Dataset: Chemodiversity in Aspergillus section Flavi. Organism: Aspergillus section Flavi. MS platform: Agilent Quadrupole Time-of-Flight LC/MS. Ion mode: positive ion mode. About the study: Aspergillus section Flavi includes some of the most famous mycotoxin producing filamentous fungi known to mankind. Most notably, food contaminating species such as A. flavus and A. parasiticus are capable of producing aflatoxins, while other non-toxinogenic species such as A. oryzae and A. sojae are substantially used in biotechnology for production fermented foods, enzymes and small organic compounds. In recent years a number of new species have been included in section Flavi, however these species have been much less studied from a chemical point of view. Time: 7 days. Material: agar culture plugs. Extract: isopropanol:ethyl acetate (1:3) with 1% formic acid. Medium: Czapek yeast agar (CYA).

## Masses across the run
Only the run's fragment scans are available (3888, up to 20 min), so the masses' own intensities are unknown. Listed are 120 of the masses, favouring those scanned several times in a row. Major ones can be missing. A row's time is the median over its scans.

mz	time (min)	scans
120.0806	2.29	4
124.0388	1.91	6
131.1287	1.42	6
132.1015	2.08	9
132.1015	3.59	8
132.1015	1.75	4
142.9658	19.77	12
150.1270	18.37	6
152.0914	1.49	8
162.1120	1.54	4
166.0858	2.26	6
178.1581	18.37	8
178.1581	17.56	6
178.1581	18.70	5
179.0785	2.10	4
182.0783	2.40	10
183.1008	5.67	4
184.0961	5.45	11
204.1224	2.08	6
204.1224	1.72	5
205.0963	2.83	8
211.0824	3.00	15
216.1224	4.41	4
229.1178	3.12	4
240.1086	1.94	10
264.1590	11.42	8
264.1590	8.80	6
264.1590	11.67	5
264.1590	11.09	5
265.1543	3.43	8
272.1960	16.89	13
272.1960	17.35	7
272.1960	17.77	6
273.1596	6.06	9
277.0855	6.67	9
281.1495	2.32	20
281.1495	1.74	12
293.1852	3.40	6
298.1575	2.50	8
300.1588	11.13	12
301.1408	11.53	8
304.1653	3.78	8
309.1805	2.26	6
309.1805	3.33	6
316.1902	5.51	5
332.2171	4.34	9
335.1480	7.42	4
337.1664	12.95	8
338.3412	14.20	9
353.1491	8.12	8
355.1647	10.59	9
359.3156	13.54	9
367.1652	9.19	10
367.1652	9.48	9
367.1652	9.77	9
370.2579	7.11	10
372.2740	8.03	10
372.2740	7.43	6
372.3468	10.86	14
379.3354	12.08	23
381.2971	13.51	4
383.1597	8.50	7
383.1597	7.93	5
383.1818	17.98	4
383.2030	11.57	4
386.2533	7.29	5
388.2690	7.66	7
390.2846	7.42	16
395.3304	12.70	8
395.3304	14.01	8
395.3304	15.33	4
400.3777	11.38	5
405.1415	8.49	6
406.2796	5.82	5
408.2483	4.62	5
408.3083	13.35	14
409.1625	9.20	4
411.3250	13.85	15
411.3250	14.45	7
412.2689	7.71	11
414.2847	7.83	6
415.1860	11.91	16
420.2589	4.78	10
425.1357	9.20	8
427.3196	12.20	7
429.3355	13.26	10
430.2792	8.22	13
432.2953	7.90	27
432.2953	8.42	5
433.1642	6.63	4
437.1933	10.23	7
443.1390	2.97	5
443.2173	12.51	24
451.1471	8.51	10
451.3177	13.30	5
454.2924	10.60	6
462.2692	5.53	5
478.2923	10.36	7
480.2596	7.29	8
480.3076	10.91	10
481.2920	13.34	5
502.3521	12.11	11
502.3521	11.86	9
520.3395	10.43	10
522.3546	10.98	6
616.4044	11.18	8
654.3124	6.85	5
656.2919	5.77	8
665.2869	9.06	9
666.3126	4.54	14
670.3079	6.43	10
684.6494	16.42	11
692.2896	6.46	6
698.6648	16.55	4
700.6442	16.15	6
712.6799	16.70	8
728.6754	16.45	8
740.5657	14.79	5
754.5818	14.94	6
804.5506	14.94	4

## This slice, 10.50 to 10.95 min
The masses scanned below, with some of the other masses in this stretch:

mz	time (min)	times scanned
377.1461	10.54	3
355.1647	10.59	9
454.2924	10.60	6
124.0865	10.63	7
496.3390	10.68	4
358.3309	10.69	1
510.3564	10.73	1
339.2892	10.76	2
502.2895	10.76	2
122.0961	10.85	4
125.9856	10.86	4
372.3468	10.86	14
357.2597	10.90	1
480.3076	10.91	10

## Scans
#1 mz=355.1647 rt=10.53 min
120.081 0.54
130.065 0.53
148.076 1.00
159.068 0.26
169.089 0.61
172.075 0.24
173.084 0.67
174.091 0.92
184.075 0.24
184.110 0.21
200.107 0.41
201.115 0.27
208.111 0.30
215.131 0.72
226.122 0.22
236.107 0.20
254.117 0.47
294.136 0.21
Neutral losses: C5H7NO3 to 226.122. Tentatively Asperorydine H, CNc1cccc2c1C(=O)C1C3C(O)=C(C(C)=O)C(=O)N3C(C)(C)C1C2 (C20H22N2O4, [M+H]+). (p = 0.55).
Candidates for C20H22N2O4 [M+H]+, with the chance of each: Asperorydine H, CNc1cccc2c1C(=O)C1C3C(O)=C(C(C)=O)C(=O)N3C(C)(C)C1C2: 0.55; not listed: 0.45

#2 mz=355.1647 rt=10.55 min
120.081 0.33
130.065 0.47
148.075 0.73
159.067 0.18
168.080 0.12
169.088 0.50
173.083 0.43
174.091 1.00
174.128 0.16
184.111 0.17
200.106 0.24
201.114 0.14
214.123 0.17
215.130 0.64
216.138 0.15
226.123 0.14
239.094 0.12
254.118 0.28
Neutral losses: C5H7NO3 to 226.123. Tentatively Asperorydine H, CNc1cccc2c1C(=O)C1C3C(O)=C(C(C)=O)C(=O)N3C(C)(C)C1C2 (C20H22N2O4, [M+H]+). (p = 0.55).
Candidates for C20H22N2O4 [M+H]+, with the chance of each: Asperorydine H, CNc1cccc2c1C(=O)C1C3C(O)=C(C(C)=O)C(=O)N3C(C)(C)C1C2: 0.55; not listed: 0.45

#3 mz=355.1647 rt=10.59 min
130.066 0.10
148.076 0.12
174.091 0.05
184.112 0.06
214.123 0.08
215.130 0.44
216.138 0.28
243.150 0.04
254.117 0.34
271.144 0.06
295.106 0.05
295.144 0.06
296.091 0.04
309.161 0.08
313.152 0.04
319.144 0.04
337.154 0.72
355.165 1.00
Neutral losses: H2O to 337.154. Tentatively Asperorydine H, CNc1cccc2c1C(=O)C1C3C(O)=C(C(C)=O)C(=O)N3C(C)(C)C1C2 (C20H22N2O4, [M+H]+). (p = 0.65).
Candidates for C20H22N2O4 [M+H]+, with the chance of each: Asperorydine H, CNc1cccc2c1C(=O)C1C3C(O)=C(C(C)=O)C(=O)N3C(C)(C)C1C2: 0.65; not listed: 0.35

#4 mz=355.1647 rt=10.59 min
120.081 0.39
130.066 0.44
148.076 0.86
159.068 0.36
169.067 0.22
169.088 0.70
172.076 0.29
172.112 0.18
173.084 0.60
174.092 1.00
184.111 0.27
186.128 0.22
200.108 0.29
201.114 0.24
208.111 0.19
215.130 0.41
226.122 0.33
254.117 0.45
Neutral losses: C5H7NO3 to 226.122. Tentatively Asperorydine H, CNc1cccc2c1C(=O)C1C3C(O)=C(C(C)=O)C(=O)N3C(C)(C)C1C2 (C20H22N2O4, [M+H]+). (p = 0.53).
Candidates for C20H22N2O4 [M+H]+, with the chance of each: Asperorydine H, CNc1cccc2c1C(=O)C1C3C(O)=C(C(C)=O)C(=O)N3C(C)(C)C1C2: 0.53; not listed: 0.47

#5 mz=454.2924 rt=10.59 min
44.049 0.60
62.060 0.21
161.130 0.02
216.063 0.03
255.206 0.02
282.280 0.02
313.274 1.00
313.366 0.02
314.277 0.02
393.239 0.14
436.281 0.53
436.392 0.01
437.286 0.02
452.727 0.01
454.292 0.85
[M+H]+ of LPE 16:0, C21H44NO7P (rule-based lipid annotation).

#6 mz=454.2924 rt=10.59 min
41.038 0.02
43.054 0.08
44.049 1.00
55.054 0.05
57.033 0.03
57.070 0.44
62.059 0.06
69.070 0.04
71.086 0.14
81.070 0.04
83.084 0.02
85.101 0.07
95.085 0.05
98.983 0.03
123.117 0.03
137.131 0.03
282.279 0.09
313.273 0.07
A weak lead: LPE 16:0, C21H44NO7P, [M+H]+. (p = 0.61)

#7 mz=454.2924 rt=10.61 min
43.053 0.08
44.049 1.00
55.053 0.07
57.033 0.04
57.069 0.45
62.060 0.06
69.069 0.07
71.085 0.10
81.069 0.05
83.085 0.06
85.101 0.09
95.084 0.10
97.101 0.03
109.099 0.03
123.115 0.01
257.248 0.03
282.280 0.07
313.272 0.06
A weak lead: LPE 16:0, C21H44NO7P, [M+H]+. (p = 0.61)

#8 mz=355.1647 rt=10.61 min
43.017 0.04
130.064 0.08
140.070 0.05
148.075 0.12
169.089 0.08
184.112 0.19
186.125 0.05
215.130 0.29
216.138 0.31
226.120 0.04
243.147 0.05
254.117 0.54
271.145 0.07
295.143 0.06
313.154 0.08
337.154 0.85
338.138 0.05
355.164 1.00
Neutral losses: H2O to 337.154. Tentatively Asperorydine H, CNc1cccc2c1C(=O)C1C3C(O)=C(C(C)=O)C(=O)N3C(C)(C)C1C2 (C20H22N2O4, [M+H]+). (p = 0.64).
Candidates for C20H22N2O4 [M+H]+, with the chance of each: Asperorydine H, CNc1cccc2c1C(=O)C1C3C(O)=C(C(C)=O)C(=O)N3C(C)(C)C1C2: 0.64; not listed: 0.36

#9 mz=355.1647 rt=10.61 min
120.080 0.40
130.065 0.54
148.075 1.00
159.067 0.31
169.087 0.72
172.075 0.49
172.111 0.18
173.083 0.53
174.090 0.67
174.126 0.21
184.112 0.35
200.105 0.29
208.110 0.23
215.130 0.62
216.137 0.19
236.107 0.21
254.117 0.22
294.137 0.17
Tentatively Asperorydine H, CNc1cccc2c1C(=O)C1C3C(O)=C(C(C)=O)C(=O)N3C(C)(C)C1C2 (C20H22N2O4, [M+H]+). (p = 0.53).
Candidates for C20H22N2O4 [M+H]+, with the chance of each: Asperorydine H, CNc1cccc2c1C(=O)C1C3C(O)=C(C(C)=O)C(=O)N3C(C)(C)C1C2: 0.53; not listed: 0.47

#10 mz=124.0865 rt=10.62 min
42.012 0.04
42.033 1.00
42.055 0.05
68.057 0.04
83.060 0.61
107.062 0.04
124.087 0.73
Ion formula C6H10N3+; adduct and structure open. A better scan would help confirm this. (p = 0.98)

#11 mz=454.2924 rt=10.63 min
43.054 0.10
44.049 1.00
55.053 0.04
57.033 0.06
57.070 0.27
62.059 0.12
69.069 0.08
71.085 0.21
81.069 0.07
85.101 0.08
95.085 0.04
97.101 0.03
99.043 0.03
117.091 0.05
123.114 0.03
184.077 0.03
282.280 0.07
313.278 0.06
A weak lead: LPE 16:0, C21H44NO7P, [M+H]+. (p = 0.61)

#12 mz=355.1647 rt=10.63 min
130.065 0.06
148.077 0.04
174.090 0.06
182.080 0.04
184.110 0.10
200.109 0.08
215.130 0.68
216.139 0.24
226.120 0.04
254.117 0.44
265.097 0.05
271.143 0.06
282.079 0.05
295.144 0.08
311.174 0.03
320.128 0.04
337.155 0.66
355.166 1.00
Neutral losses: H2O to 337.155, C2H4O2 to 295.144. Tentatively Asperorydine H, CNc1cccc2c1C(=O)C1C3C(O)=C(C(C)=O)C(=O)N3C(C)(C)C1C2 (C20H22N2O4, [M+H]+). (p = 0.65).
Candidates for C20H22N2O4 [M+H]+, with the chance of each: Asperorydine H, CNc1cccc2c1C(=O)C1C3C(O)=C(C(C)=O)C(=O)N3C(C)(C)C1C2: 0.65; not listed: 0.35

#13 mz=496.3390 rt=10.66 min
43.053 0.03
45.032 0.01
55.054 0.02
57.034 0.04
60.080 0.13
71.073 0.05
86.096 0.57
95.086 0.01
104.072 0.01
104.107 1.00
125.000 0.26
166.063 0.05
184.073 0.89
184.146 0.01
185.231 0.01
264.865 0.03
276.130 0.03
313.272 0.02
lysophosphatidylcholine; LPC 16:0; C24H50NO7P; [M+H]+.

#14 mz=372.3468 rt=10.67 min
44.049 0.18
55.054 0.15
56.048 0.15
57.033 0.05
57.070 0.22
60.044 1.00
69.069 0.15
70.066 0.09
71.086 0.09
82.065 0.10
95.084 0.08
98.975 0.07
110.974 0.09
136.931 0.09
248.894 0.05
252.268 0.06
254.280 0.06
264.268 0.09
C22H46NO3+; most likely C22H45NO3 as [M+H]+. No structure assigned. (p = 0.89)

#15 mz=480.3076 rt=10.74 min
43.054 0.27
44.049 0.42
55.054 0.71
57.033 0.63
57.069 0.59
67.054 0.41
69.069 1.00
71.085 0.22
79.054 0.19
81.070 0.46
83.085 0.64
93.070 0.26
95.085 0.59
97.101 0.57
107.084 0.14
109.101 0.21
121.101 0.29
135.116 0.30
Probably LPE 18:1, C23H46NO7P, as [M+H]+. (p = 0.86)

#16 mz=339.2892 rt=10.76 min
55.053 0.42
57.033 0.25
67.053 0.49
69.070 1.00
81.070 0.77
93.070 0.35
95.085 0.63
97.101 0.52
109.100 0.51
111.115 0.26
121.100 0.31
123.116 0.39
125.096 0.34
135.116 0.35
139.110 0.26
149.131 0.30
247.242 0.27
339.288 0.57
Ion formula C21H39O3+; adduct and structure open. (p = 1.00) Likely class: Glycerolipids.

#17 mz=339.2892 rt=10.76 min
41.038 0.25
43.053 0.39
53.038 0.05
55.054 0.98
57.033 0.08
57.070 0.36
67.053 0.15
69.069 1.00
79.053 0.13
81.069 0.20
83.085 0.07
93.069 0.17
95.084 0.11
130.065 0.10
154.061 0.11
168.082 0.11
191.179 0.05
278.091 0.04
C21H39O3+; most likely C21H38O3 as [M+H]+. No structure assigned. (p = 0.76).
Candidates for C21H38O3 [M+H]+, with the chance of each: Glycidyl oleate, CCCCCCCCC=CCCCCCCCC(=O)OCC1CO1: 0.49; not listed: 0.51

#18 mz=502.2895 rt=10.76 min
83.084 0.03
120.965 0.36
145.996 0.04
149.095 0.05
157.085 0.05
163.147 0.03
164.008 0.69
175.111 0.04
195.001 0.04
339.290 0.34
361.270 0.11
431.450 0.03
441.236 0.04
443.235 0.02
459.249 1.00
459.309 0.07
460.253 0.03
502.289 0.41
C23H46NNaO7P+; most likely C23H46NO7P as [M+Na]+. No structure assigned. (p = 0.97) Likely class: Glycerophospholipids.

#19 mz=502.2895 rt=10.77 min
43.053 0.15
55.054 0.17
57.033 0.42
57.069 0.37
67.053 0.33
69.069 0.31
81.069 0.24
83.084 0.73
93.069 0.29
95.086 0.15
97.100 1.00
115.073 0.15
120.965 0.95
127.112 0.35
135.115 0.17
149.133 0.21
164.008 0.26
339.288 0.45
A weak lead: PE O-18:1, C23H46NO7P, [M+Na]+. (p = 0.58)

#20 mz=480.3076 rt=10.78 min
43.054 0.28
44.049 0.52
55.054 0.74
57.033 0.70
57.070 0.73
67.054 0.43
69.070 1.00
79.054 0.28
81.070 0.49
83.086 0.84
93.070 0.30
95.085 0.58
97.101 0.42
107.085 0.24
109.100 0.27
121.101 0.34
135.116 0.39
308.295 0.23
Probably LPE 18:1, C23H46NO7P, as [M+H]+. (p = 0.86)

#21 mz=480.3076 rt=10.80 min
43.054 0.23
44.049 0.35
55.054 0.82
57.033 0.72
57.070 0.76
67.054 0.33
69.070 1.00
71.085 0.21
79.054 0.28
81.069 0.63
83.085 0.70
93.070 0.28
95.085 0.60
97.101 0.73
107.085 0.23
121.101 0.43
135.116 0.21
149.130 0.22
Probably LPE 18:1, C23H46NO7P, as [M+H]+. (p = 0.86)

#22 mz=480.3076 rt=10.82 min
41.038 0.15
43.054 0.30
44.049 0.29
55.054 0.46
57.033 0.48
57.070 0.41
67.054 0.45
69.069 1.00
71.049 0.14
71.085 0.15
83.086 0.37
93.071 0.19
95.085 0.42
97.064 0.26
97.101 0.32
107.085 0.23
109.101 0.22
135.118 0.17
Probably LPE 18:1, C23H46NO7P, as [M+H]+. (p = 0.85)

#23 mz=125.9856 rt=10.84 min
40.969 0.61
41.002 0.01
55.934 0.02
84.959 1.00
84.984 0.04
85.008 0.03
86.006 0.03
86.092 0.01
Likely inorganic or metal-containing ion. (p = 0.80)

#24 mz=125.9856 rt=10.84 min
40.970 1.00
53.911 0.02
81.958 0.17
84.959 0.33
Likely inorganic or metal-containing ion. (p = 0.65)

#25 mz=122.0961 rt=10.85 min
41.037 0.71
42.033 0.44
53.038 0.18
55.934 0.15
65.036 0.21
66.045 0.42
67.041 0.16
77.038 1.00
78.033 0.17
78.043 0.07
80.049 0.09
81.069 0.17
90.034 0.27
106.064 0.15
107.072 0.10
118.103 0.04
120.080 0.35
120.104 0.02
Neutral losses: C2H7N to 77.038. C8H12N+; most likely C8H11N as [M+H]+. No structure assigned. A better scan would help confirm this. (p = 0.93).
Candidates for C8H11N [M+H]+, with the chance of each: 2,4,6-Trimethylpyridine, Cc1cc(C)nc(C)c1: 0.26; 2,3,6-trimethylpyridine, Cc1ccc(C)c(C)n1: 0.06; 2,3,5-Trimethylpyridine, Cc1cnc(C)c(C)c1: 0.04; not listed: 0.64

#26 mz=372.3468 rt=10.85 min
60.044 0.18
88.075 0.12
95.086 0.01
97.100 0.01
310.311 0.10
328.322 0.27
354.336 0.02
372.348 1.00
Fragments with one fitting formula: 88.075 C4H10NO+, 60.044 C2H6NO+.

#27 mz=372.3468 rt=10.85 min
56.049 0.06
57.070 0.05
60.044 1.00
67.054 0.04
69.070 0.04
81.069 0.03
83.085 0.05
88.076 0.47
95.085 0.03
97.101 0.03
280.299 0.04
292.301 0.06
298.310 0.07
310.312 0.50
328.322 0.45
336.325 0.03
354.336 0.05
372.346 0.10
Ion formula probably C22H46NO3+. (p = 0.75)

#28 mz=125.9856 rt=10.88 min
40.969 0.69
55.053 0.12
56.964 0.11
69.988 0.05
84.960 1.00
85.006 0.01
Likely inorganic or metal-containing ion. (p = 0.80)

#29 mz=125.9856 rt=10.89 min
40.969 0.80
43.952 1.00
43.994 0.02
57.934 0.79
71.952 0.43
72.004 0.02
Likely inorganic or metal-containing ion. (p = 0.65)

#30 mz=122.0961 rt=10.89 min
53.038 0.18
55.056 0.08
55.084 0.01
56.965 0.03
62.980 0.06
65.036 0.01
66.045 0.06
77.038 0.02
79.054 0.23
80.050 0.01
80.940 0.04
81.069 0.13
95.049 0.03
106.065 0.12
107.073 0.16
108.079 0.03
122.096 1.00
Ion formula C8H12N+; adduct and structure open. (p = 1.00)

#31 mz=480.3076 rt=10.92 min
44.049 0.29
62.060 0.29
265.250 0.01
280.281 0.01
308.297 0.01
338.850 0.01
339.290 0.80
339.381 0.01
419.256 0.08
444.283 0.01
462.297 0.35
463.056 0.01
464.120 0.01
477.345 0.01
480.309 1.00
[M+H]+ of LPE 18:1, C23H46NO7P (rule-based lipid annotation).

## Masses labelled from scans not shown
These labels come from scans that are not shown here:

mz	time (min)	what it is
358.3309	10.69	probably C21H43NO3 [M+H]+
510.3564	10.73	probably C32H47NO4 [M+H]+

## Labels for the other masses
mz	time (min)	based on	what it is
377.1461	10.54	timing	probably [M+Na]+ of the molecule that gives 355.1647 (tentatively Asperorydine H)
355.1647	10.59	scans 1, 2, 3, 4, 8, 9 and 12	tentatively Asperorydine H, C20H22N2O4 [M+H]+
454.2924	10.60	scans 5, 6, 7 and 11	LPE 16:0, C21H44NO7P [M+H]+
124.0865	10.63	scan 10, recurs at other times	probably C6H10N3+ (perhaps background, or a peak's tail)
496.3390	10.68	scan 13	LPC 16:0, C24H50NO7P [M+H]+
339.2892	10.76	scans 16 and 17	probably C21H38O3 [M+H]+
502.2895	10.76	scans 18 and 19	tentatively PE O-18:1, C23H46NO7P [M+Na]+
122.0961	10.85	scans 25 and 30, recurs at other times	probably C8H11N [M+H]+ (perhaps background, or a peak's tail)
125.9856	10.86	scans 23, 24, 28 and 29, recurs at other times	probably an inorganic or metal-containing ion (perhaps background, or a peak's tail)
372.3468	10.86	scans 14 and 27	probably C22H45NO3 [M+H]+
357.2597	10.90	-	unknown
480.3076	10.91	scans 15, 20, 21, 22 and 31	likely LPE 18:1, C23H46NO7P [M+H]+

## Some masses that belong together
- At 10.59 min, 2 masses probably come from one molecule, tentatively Asperorydine H (C20H22N2O4): 355.1647 [M+H]+ and 377.1461 [M+Na]+.